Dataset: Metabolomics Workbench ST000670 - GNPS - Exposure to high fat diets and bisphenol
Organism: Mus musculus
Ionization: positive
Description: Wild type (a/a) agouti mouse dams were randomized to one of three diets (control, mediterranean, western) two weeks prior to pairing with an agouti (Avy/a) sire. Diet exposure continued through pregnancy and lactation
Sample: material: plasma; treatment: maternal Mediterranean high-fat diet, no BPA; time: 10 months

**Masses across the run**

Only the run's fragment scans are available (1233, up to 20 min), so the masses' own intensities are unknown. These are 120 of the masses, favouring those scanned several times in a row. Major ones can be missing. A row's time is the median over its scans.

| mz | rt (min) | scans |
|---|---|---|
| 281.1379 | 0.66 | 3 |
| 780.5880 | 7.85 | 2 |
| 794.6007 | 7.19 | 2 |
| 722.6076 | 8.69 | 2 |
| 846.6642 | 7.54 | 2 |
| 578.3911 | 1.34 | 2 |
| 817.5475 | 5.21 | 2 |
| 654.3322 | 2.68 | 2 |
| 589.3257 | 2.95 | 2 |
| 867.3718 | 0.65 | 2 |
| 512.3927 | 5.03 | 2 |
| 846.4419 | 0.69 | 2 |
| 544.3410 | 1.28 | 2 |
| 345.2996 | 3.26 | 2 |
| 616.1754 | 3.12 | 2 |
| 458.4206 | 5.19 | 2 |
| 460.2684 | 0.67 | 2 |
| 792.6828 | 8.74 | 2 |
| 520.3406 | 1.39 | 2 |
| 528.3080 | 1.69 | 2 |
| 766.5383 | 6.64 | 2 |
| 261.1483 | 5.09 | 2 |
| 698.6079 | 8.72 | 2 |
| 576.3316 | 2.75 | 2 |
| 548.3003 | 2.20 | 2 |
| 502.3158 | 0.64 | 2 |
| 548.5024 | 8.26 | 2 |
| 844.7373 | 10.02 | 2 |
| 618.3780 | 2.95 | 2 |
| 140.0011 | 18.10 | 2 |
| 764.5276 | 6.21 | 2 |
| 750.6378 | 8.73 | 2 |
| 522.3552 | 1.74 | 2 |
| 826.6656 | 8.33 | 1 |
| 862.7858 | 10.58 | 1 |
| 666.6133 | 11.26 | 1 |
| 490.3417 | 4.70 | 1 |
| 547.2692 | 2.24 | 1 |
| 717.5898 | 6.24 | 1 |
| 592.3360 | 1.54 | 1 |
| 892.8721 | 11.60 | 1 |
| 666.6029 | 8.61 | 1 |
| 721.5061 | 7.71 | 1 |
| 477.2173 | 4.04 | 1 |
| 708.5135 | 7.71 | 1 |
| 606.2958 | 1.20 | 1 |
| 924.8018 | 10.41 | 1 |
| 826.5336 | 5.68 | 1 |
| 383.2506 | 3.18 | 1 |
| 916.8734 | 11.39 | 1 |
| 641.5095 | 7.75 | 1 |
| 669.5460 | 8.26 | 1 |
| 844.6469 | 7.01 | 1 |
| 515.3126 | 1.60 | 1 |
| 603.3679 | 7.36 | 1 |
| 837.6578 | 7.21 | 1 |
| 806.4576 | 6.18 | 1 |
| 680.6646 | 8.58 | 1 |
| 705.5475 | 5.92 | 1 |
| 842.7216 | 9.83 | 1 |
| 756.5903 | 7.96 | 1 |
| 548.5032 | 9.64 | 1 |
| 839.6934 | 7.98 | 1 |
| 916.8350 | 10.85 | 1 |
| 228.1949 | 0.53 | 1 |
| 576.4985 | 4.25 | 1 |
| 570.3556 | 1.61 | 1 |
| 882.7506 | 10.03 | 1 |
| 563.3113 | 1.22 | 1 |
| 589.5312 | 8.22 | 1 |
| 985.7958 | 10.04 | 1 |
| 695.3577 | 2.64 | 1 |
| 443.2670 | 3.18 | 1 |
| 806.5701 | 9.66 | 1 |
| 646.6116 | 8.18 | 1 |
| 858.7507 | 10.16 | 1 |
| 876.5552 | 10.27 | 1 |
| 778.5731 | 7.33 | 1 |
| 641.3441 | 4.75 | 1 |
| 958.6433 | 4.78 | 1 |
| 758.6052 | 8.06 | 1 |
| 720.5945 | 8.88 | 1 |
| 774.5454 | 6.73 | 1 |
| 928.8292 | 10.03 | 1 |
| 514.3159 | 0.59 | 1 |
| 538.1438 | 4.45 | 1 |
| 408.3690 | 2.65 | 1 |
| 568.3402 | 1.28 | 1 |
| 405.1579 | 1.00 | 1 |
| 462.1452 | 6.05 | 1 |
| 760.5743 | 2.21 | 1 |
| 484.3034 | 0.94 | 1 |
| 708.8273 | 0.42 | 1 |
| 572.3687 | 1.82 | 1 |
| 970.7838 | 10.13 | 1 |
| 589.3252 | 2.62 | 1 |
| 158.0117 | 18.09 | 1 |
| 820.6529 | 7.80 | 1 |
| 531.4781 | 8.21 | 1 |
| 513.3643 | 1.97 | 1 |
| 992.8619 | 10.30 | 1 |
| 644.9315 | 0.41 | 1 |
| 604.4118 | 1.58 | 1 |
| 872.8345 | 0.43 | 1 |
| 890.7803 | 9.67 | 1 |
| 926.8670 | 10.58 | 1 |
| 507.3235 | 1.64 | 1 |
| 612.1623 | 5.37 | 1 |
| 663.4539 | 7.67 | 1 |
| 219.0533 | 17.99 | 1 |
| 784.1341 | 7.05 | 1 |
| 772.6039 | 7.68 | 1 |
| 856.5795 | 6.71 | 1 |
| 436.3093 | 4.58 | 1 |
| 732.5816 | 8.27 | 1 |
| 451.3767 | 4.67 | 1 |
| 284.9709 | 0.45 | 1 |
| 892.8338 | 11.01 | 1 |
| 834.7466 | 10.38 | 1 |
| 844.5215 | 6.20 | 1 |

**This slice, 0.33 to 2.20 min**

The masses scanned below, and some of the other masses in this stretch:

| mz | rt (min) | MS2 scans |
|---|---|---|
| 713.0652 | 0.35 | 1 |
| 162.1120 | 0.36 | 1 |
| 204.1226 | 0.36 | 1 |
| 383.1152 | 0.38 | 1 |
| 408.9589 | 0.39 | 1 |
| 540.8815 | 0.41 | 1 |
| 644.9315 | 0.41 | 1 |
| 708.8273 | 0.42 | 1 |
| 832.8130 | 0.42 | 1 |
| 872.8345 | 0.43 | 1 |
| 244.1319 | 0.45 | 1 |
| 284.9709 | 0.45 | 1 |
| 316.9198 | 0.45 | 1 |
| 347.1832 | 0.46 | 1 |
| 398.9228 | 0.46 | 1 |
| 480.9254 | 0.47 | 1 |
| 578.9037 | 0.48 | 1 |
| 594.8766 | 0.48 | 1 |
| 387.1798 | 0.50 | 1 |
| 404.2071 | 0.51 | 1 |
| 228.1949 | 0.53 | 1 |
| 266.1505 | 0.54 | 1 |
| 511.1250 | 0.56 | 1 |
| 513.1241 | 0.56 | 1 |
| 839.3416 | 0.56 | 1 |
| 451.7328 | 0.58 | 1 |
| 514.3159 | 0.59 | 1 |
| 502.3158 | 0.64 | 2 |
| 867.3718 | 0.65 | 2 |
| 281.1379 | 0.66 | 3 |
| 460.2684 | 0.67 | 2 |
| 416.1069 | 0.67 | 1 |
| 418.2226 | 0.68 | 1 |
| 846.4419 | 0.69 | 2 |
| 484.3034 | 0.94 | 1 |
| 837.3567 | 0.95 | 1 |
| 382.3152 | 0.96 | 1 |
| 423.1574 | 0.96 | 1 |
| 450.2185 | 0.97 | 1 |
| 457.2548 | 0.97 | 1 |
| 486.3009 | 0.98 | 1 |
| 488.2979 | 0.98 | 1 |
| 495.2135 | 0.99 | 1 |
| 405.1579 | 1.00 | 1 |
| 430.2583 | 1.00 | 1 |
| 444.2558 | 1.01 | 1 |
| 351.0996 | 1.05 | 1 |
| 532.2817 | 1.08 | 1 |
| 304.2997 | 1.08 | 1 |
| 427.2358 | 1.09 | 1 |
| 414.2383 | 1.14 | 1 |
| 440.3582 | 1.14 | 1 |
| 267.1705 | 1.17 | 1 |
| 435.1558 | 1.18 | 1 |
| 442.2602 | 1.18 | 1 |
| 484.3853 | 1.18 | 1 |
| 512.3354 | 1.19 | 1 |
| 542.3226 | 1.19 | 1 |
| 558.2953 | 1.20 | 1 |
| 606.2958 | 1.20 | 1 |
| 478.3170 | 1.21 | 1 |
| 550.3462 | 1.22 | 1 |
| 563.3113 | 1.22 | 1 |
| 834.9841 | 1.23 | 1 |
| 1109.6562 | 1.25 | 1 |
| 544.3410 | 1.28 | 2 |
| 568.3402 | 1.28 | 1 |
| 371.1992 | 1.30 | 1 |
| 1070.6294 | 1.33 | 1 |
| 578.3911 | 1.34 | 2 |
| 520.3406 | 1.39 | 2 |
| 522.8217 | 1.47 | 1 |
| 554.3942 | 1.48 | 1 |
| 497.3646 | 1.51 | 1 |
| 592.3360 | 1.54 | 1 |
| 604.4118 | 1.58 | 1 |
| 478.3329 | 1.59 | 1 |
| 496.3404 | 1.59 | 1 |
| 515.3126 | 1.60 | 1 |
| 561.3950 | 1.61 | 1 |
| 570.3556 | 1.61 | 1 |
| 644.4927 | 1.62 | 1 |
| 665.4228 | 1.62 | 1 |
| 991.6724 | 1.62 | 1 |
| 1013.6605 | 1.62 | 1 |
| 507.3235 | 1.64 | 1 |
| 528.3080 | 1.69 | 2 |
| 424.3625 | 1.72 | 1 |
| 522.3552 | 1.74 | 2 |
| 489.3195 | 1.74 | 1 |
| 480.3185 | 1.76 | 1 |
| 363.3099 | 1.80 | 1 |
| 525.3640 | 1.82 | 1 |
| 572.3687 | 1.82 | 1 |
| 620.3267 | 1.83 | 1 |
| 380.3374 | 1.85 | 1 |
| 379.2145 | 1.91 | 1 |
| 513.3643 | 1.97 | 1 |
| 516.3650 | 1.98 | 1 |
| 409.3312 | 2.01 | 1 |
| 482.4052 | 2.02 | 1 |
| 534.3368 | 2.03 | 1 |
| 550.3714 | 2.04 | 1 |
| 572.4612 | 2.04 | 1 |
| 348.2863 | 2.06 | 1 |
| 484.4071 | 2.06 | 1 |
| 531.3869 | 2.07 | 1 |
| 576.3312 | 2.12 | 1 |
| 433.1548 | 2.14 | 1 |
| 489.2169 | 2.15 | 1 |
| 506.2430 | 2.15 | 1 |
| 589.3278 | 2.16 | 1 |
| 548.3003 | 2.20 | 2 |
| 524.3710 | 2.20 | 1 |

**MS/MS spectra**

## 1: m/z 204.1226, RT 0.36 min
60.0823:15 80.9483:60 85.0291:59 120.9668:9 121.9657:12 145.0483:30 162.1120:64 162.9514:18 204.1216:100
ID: Ion formula C9H18NO4+; adduct and structure open. Confidence 0.98.
Annotated peaks:
204.1216 C9H18NO4+ precursor
162.1120 C7H16NO3+ (loss of C2H2O)
145.0483 C6H9O4+ (loss of C3H9N)
85.0291 C4H5O2+

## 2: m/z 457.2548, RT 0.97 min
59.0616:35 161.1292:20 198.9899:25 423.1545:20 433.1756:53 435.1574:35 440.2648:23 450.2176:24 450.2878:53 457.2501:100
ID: Formula: undetermined. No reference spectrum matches.

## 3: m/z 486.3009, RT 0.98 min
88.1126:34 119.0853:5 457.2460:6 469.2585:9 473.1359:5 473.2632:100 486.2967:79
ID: Small ions: 119.0853 C9H11+, 88.1126 C5H14N+. Formula: undetermined. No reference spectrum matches.

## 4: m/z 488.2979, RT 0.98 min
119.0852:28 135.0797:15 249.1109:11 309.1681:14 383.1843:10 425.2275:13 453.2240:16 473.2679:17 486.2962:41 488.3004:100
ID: Small ions: 119.0852 C9H11+. Formula: undetermined. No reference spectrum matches.

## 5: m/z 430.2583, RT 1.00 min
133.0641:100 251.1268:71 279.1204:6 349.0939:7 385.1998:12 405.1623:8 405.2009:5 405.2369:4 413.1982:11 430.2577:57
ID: Precursor loses C2H7N to 385.1998. Tentative formulas, best first: C25H36NO5+, score 0.49. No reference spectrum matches.

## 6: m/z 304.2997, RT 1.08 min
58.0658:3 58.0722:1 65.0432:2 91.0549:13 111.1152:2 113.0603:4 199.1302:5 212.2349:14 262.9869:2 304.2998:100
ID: Tentative composition C21H38N+. This spectrum alone may not be enough to confirm it.

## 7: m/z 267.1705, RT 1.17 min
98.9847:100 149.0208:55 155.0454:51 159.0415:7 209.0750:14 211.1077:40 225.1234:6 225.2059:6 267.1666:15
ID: [M+H]+ of C12H27O4P, probably Tributyl phosphate, CCCCOP(=O)(OCCCC)OCCCC. Confidence 0.74. Likely class: Organic phosphoric acids and derivatives.
Possible structures for C12H27O4P [M+H]+ (probability):
Tributyl phosphate, CCCCOP(=O)(OCCCC)OCCCC 74%
Triisobutyl phosphate, CC(C)COP(=O)(OCC(C)C)OCC(C)C 4%
other 22%
Annotated peaks:
225.1234 C9H22O4P+ (loss of C3H6)
211.1077 C8H20O4P+ (loss of C4H8)
98.9847 H4O4P+

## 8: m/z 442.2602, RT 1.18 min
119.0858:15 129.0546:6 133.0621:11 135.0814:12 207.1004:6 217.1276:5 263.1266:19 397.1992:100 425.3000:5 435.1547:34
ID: Small ions: 135.0814 C9H11O+, 119.0858 C9H11+. Formula: undetermined. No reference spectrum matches.

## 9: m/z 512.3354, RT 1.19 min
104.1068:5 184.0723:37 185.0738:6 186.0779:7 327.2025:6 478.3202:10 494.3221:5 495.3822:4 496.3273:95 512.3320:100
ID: Tentative composition C24H51NO8P+.

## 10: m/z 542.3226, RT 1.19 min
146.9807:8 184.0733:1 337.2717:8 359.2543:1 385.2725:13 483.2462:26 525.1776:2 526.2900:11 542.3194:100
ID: Tentatively the lipid LPC 18:2 (C26H50NO7P, [M+Na]+). Confidence 0.61.
Annotated peaks:
542.3194 C26H50NNaO7P+ precursor
526.2900 C25H46NNaO7P+ (loss of CH4)
483.2462 C23H41NaO7P+ (loss of C3H9N)
359.2543 C21H36NaO3+
146.9807 C2H5NaO4P+

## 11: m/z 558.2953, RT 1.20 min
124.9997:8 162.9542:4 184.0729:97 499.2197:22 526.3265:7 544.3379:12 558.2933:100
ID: Comes out with scan 10, and the two masses fit one molecule, C26H50NO7P, as [M+Na]+ there and [M+K]+ here. Tentatively the lipid LPC 18:2 (C26H50NO7P, [M+K]+). Confidence 0.59.
Annotated peaks:
558.2933 C26H50KNO7P+ precursor
499.2197 C23H41KO7P+ (loss of C3H9N)

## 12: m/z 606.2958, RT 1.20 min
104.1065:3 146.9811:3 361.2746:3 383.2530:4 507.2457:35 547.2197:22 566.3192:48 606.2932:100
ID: Ion formula C30H50KNO7P+; adduct and structure open. Confidence 0.96. Likely class: Glycerophospholipids. This ion alone may not settle the call.
Annotated peaks:
606.2932 C30H50KNO7P+ precursor
547.2197 C27H41KO7P+ (loss of C3H9N)
507.2457 C29H41KO3P+
361.2746 C23H37O3+
104.1065 C5H14NO+

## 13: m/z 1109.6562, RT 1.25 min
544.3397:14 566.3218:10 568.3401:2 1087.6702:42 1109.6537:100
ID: Ion formula C56H100N2NaO14P2+; adduct and structure open. This ion alone may not settle the call.

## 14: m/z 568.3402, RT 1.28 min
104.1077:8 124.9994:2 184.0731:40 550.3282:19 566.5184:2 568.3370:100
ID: [M+H]+ of LPC 22:6, C30H50NO7P (rule-based lipid annotation). Double-bond position and branching are not determined.
Annotated peaks:
568.3370 C30H51NO7P+ precursor
550.3282 C30H49NO6P+ (loss of H2O)
184.0731 C5H15NO4P+
124.9994 C2H6O4P+
104.1077 C5H14NO+

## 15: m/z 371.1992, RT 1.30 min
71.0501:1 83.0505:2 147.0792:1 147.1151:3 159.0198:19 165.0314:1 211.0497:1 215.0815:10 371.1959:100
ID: Reads as metal adduct ion. Confidence 0.51.

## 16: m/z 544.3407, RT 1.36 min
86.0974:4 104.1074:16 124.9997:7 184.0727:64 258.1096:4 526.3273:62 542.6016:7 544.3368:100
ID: lysophosphatidylcholine; LPC 20:4; C28H50NO7P; [M+H]+.
Annotated peaks:
544.3368 C28H51NO7P+ precursor
526.3273 C28H49NO6P+ (loss of H2O)
258.1096 C8H21NO6P+
184.0727 C5H15NO4P+
124.9997 C2H6O4P+
104.1074 C5H14NO+
86.0974 C5H12N+

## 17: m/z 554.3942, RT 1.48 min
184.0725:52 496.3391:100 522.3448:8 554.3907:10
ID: Tentative formulas, best first: C33H52N3O4+, score 0.08. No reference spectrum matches.

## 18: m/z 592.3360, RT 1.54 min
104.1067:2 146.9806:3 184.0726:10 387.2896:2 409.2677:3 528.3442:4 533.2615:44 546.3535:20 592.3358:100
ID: Tentatively the lipid LPC 22:5 (C30H52NO7P, [M+Na]+). Confidence 0.62.
Annotated peaks:
592.3358 C30H52NNaO7P+ precursor
533.2615 C27H43NaO7P+ (loss of C3H9N)
387.2896 C25H39O3+
146.9806 C2H5NaO4P+
104.1067 C5H14NO+

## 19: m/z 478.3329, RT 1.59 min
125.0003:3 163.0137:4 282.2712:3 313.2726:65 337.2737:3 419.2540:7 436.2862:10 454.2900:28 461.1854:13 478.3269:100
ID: Tentative composition C24H49NO6P+. This ion alone may not settle the call. Confidence 0.57.
Annotated peaks:
478.3269 C24H49NO6P+ precursor
419.2540 C21H40O6P+ (loss of C3H9N)
337.2737 C21H37O3+
313.2726 C19H37O3+
125.0003 C2H6O4P+

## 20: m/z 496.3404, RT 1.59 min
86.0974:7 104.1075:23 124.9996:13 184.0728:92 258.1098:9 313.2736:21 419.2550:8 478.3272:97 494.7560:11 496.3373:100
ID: LPC 16:0, C24H50NO7P, [M+H]+; lysophosphatidylcholine by its class-specific fragments.
Annotated peaks:
496.3373 C24H51NO7P+ precursor
478.3272 C24H49NO6P+ (loss of H2O)
419.2550 C21H40O6P+
313.2736 C19H37O3+
258.1098 C8H21NO6P+
184.0728 C5H15NO4P+
124.9996 C2H6O4P+
104.1075 C5H14NO+
86.0974 C5H12N+

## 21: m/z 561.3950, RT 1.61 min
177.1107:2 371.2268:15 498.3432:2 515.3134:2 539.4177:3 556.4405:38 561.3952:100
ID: Tentative composition C28H58NaO9+.

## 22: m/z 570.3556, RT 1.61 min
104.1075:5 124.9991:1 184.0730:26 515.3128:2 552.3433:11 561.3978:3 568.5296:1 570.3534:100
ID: Elutes with scan 18, and the two masses fit one molecule, C30H52NO7P, as [M+Na]+ there and [M+H]+ here. lysophosphatidylcholine; LPC 22:5; C30H52NO7P; [M+H]+. The chain is known only by its carbons and double bonds.
Annotated peaks:
570.3534 C30H53NO7P+ precursor
552.3433 C30H51NO6P+ (loss of H2O)
515.3128 C27H48O7P+ (loss of C3H5N)
184.0730 C5H15NO4P+
124.9991 C2H6O4P+
104.1075 C5H14NO+

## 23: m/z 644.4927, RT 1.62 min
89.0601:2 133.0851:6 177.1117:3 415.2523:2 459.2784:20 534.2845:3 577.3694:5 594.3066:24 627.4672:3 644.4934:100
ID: C32H70NO11+; most likely C32H66O11 as [M+NH4]+. No structure assigned. Confidence 0.93. Likely class: Organooxygen compounds.
Possible structures for C32H66O11 [M+NH4]+ (probability):
CCCCCCCCCCCCOCCOCCOCCOCCOCCOCCOCCOCCOCCOCCO 27%
CCCCCCCCCCC(C)OCCOCCOCCOCCOCCOCCOCCOCCOCCOCCO (in silico) 4%
other 69%
Annotated peaks:
644.4934 C32H70NO11+ precursor
627.4672 C32H67O11+ (loss of NH3)
459.2784 C20H43O11+
415.2523 C18H39O10+
177.1117 C8H17O4+
133.0851 C6H13O3+
89.0601 C4H9O2+

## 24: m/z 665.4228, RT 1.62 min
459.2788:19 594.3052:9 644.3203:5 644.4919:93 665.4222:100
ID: Appears at about the same time as scan 23, and together they fit one molecule, C32H66O11, as [M+NH4]+ there and [M+K]+ here. That would make the ion C32H66KO11+.

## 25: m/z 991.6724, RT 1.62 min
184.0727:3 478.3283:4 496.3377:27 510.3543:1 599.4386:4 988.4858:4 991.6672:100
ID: Elutes with scan 20, and together they fit one molecule, C24H50NO7P, as [M+H]+ there and [2M+H]+ here. That would make the ion C48H101N2O14P2+.
Annotated peaks:
991.6672 C48H101N2O14P2+ precursor
496.3377 C24H51NO7P+
184.0727 C5H15NO4P+

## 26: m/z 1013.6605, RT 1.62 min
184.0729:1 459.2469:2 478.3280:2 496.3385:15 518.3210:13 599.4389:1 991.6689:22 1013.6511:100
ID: Elutes with scan 20, and together they fit one molecule, C24H50NO7P, as [M+H]+ there and [2M+Na]+ here. The ion is then C48H100N2NaO14P2+.

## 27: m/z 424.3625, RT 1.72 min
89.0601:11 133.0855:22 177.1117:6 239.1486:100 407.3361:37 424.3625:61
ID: Likely Laureth-5, CCCCCCCCCCCCOCCOCCOCCOCCOCCO or a close isomer (C22H46O6, [M+NH4]+). Confidence 0.78. Likely class: Organooxygen compounds.
Annotated peaks:
424.3625 C22H50NO6+ precursor
407.3361 C22H47O6+ (loss of NH3)
239.1486 C10H23O6+

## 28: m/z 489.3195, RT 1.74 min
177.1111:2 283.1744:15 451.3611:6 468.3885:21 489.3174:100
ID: Ion formula C24H50KO7+; adduct and structure open. This ion alone may not settle the call.

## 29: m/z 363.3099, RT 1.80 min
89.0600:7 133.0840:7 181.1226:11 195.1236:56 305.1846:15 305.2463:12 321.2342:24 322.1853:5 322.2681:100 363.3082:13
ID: Tentative composition C20H43O5+. Much of the strong signal is not assigned to this ion.

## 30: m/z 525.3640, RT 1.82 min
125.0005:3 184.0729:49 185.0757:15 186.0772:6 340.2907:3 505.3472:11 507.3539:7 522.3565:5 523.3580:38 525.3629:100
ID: Precursor loses H2O to 507.3539. Formula: undetermined. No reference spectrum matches.

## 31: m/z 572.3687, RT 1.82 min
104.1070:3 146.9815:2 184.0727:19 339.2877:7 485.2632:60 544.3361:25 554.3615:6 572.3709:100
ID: C30H55NO7P+; most likely C30H54NO7P as [M+H]+. No structure assigned. Confidence 0.86. Likely class: Glycerophospholipids.
Annotated peaks:
572.3709 C30H55NO7P+ precursor
554.3615 C30H53NO6P+ (loss of H2O)
544.3361 C28H51NO7P+ (loss of C2H4)
485.2632 C25H42O7P+ (loss of C5H13N)
339.2877 C21H39O3+
184.0727 C5H15NO4P+
104.1070 C5H14NO+

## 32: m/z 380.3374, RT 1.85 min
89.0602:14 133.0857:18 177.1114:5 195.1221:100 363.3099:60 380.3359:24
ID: Likely 3,6,9,12-Tetraoxatetracosan-1-ol, CCCCCCCCCCCCOCCOCCOCCOCCO or a close isomer (C20H42O5, [M+NH4]+). Confidence 0.79. Likely class: Organooxygen compounds.
Annotated peaks:
380.3359 C20H46NO5+ precursor
363.3099 C20H43O5+ (loss of NH3)
195.1221 C8H19O5+

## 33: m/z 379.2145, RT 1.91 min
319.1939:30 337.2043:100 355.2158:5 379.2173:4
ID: Precursor loses C2H2O to 337.2043, C2H4O2 to 319.1939. Tentative formulas, best first: C18H35O6S+, score 0.11; C21H32ClN2O2+, score 0.10. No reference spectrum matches.

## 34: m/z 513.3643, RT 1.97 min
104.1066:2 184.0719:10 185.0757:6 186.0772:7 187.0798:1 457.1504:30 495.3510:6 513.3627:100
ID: Precursor loses H2O to 495.3510. Small ions: 104.1066 C5H14NO+. Formula: undetermined. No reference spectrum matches.

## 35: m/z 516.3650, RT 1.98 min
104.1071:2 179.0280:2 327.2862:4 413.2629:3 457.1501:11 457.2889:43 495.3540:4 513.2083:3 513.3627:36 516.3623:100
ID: Precursor loses C3H9N to 457.2889. Small ions: 104.1071 C5H14NO+. Formula: undetermined. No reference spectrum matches.

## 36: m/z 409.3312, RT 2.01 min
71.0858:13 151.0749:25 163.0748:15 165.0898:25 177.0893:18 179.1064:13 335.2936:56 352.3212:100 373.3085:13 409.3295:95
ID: Precursor loses 2 H2O to 373.3085. Small ions: 71.0858 C5H11+. Formula: undetermined. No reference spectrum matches.

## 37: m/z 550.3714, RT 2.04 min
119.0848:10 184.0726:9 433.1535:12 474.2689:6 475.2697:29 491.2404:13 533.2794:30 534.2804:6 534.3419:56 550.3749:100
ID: Small ions: 119.0848 C9H11+. Formula: undetermined. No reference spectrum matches.

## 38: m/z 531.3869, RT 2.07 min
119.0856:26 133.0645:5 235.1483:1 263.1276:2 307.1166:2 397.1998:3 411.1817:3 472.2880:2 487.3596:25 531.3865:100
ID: C27H56NaO8+; most likely C27H56O8 as [M+Na]+. No structure assigned. This ion alone may not settle the call. Confidence 0.72.
Annotated peaks:
531.3865 C27H56NaO8+ precursor
133.0645 C9H9O+
119.0856 C9H11+

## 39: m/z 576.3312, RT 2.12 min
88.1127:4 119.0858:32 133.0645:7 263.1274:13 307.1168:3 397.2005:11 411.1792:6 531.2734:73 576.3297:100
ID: Precursor loses C2H7N to 531.2734. Small ions: 119.0858 C9H11+, 88.1127 C5H14N+. Tentative formulas, best first: C35H46NO6+, score 0.21; C28H51NO9P+, score 0.21. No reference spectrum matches.

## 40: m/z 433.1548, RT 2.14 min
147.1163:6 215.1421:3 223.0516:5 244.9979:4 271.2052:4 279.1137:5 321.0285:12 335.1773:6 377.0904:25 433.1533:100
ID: Precursor loses C4H8 to 377.0904, H3PO4 to 335.1773. Small ions: 147.1163 C11H15+. Formula: undetermined. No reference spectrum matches.

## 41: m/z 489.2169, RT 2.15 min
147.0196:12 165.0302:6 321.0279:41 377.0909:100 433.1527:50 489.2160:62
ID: Tentative composition C23H39O7P2+. This ion alone may not settle the call. Confidence 0.80.
Annotated peaks:
489.2160 C23H39O7P2+ precursor
433.1527 C19H31O7P2+ (loss of C4H8)
377.0909 C15H23O7P2+
321.0279 C11H15O7P2+
165.0302 C5H10O4P+
147.0196 C5H8O3P+

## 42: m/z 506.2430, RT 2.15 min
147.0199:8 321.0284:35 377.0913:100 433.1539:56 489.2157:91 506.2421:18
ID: C23H42NO7P2+; most likely C23H38O7P2 as [M+NH4]+. No structure assigned. Confidence 0.81.
Possible structures for C23H38O7P2 [M+NH4]+ (probability):
CC(C)(C)c1cc(C(C)(C)C)c(OP2OCC3(CO2)COP(=O)(O)OC3)c(C(C)(C)C)c1 (in silico) 18%
other 82%
Annotated peaks:
506.2421 C23H42NO7P2+ precursor
489.2157 C23H39O7P2+ (loss of NH3)
433.1539 C19H31O7P2+ (loss of C4H11N)
377.0913 C15H23O7P2+
321.0284 C11H15O7P2+
147.0199 C5H8O3P+

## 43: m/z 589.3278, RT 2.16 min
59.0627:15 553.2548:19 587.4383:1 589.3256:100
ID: Tentative composition C35H45N2O6+. This ion alone may not settle the call.

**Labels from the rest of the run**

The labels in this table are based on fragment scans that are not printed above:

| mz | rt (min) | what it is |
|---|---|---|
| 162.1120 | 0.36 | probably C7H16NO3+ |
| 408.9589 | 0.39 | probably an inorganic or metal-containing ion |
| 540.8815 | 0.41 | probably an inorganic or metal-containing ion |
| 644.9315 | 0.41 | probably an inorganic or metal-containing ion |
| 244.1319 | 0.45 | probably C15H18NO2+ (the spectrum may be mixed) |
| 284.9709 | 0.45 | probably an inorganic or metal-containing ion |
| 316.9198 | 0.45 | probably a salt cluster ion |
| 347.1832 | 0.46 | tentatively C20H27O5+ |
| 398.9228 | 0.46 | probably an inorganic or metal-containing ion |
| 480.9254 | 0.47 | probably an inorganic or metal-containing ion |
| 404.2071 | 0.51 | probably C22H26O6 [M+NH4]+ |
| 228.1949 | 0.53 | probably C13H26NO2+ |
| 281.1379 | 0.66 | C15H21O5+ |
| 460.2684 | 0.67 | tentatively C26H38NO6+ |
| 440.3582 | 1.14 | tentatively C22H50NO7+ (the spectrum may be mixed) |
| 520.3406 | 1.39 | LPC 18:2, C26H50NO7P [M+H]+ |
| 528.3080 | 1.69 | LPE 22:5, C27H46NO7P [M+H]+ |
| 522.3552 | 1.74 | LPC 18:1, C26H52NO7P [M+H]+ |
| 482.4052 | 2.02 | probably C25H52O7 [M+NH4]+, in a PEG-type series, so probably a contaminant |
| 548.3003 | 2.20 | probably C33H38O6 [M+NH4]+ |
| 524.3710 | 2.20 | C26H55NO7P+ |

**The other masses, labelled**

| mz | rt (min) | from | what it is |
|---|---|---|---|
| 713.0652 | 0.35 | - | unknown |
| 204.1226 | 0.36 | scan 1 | C9H18NO4+ |
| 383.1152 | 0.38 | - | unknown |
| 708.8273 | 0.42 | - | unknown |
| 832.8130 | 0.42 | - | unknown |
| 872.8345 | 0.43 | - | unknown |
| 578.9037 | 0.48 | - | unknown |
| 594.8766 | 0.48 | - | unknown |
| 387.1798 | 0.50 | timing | probably [M+H]+ of the molecule that gives 404.2071 (C22H26O6) |
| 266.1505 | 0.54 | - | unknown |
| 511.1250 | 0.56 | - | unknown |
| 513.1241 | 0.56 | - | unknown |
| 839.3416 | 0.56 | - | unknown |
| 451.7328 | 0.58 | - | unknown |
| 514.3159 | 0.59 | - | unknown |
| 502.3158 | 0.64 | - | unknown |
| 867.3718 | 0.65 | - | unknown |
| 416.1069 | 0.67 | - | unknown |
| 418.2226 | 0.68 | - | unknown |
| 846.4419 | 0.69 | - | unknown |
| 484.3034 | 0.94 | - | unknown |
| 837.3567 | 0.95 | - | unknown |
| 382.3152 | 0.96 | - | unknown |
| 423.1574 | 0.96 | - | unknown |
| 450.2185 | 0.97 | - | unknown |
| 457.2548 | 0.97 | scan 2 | unknown |
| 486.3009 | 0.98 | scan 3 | unknown |
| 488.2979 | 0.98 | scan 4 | unknown |
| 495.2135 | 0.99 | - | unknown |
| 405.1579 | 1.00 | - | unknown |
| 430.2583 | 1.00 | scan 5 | unknown |
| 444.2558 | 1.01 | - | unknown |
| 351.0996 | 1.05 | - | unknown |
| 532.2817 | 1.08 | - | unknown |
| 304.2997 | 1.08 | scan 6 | tentatively C21H38N+ |
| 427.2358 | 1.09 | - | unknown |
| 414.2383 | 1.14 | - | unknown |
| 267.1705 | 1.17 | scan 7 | likely Tributyl phosphate, C12H27O4P [M+H]+, usually a lab contaminant |
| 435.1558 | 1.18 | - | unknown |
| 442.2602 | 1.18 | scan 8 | unknown |
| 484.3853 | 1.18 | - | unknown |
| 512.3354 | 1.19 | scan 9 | tentatively C24H51NO8P+ |
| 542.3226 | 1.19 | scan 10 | tentatively LPC 18:2, C26H50NO7P [M+Na]+ |
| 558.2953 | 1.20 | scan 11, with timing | probably [M+K]+ of the molecule that gives 542.3226 (tentatively LPC 18:2) |
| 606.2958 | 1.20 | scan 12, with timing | probably [M+K]+ of the molecule that gives 568.3402 (LPC 22:6) |
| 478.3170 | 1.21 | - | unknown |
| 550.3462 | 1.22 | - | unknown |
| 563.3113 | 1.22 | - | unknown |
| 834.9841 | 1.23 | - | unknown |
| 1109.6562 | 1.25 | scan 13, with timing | probably [2M+Na]+ of the molecule that gives 544.3410 (LPC 20:4) |
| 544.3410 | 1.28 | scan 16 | LPC 20:4, C28H50NO7P [M+H]+ |
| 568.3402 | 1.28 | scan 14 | LPC 22:6, C30H50NO7P [M+H]+ |
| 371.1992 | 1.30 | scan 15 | probably a metal adduct ion |
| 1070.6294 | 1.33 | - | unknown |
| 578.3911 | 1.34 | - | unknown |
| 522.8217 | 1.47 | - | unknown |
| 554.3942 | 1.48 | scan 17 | unknown |
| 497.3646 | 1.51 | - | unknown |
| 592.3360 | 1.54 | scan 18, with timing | probably [M+Na]+ of the molecule that gives 570.3556 (LPC 22:5) |
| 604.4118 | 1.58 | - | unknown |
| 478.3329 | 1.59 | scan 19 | tentatively C24H49NO6P+ |
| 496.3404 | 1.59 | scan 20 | LPC 16:0, C24H50NO7P [M+H]+ |
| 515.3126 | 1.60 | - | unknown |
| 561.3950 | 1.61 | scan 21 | tentatively C28H58NaO9+ |
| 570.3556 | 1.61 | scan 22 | LPC 22:5, C30H52NO7P [M+H]+ |
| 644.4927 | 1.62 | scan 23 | probably C32H66O11 [M+NH4]+ |
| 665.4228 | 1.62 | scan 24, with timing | probably [M+K]+ of the molecule that gives 644.4927 (C32H66O11) |
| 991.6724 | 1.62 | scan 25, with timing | probably [2M+H]+ of the molecule that gives 496.3404 (LPC 16:0) |
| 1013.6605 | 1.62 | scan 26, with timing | probably [2M+Na]+ of the molecule that gives 496.3404 (LPC 16:0) |
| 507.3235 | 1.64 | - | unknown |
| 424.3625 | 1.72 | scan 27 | likely Laureth-5 or an isomer, C22H46O6 [M+NH4]+, usually a lab contaminant |
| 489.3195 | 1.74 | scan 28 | probably C24H50KO7+ |
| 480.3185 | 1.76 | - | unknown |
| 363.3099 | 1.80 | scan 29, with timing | probably [M+H]+ of the molecule that gives 380.3374 (likely 3,6,9,12-Tetraoxatetracosan-1-ol or an isomer), usually a lab contaminant |
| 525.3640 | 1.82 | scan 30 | unknown |
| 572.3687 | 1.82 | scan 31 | probably C30H54NO7P [M+H]+ |
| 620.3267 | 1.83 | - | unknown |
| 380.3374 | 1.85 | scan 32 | likely 3,6,9,12-Tetraoxatetracosan-1-ol or an isomer, C20H42O5 [M+NH4]+, usually a lab contaminant |
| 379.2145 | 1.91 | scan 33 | unknown |
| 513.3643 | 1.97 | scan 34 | unknown |
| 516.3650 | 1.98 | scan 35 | unknown |
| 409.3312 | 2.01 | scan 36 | unknown |
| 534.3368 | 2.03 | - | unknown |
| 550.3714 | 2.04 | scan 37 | unknown |
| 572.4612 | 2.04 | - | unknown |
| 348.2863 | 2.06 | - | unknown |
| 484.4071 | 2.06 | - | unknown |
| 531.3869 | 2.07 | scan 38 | probably C27H56O8 [M+Na]+ |
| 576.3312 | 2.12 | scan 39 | unknown |
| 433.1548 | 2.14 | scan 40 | unknown |
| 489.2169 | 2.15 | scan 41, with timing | probably [M+H]+ of the molecule that gives 506.2430 (C23H38O7P2) |
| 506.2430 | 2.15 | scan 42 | probably C23H38O7P2 [M+NH4]+ |
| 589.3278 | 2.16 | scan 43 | tentatively C35H45N2O6+ |

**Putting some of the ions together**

- At 0.51 min, 2 masses probably come from one molecule, C22H26O6: 404.2071 [M+NH4]+ and 387.1798 [M+H]+.
- At 1.19 min, 2 masses probably come from one molecule, tentatively LPC 18:2 (C26H50NO7P): 542.3226 [M+Na]+ and 558.2953 [M+K]+.
- At 1.28 min, 2 masses probably come from one molecule, LPC 20:4 (C28H50NO7P): 544.3410 [M+H]+ and 1109.6562 [2M+Na]+.
- At 1.28 min, 2 masses probably come from one molecule, LPC 22:6 (C30H50NO7P): 568.3402 [M+H]+ and 606.2958 [M+K]+.
- At 1.59 min, 3 masses probably come from one molecule, LPC 16:0 (C24H50NO7P): 496.3404 [M+H]+, 991.6724 [2M+H]+ and 1013.6605 [2M+Na]+.
- At 1.61 min, 2 masses probably come from one molecule, LPC 22:5 (C30H52NO7P): 570.3556 [M+H]+ and 592.3360 [M+Na]+.
- At 1.62 min, 2 masses probably come from one molecule, C32H66O11: 644.4927 [M+NH4]+ and 665.4228 [M+K]+.
- At 1.85 min, 2 masses probably come from one molecule, likely 3,6,9,12-Tetraoxatetracosan-1-ol or an isomer (C20H42O5), usually a lab contaminant: 380.3374 [M+NH4]+ and 363.3099 [M+H]+.
- At 2.15 min, 2 masses probably come from one molecule, C23H38O7P2: 506.2430 [M+NH4]+ and 489.2169 [M+H]+.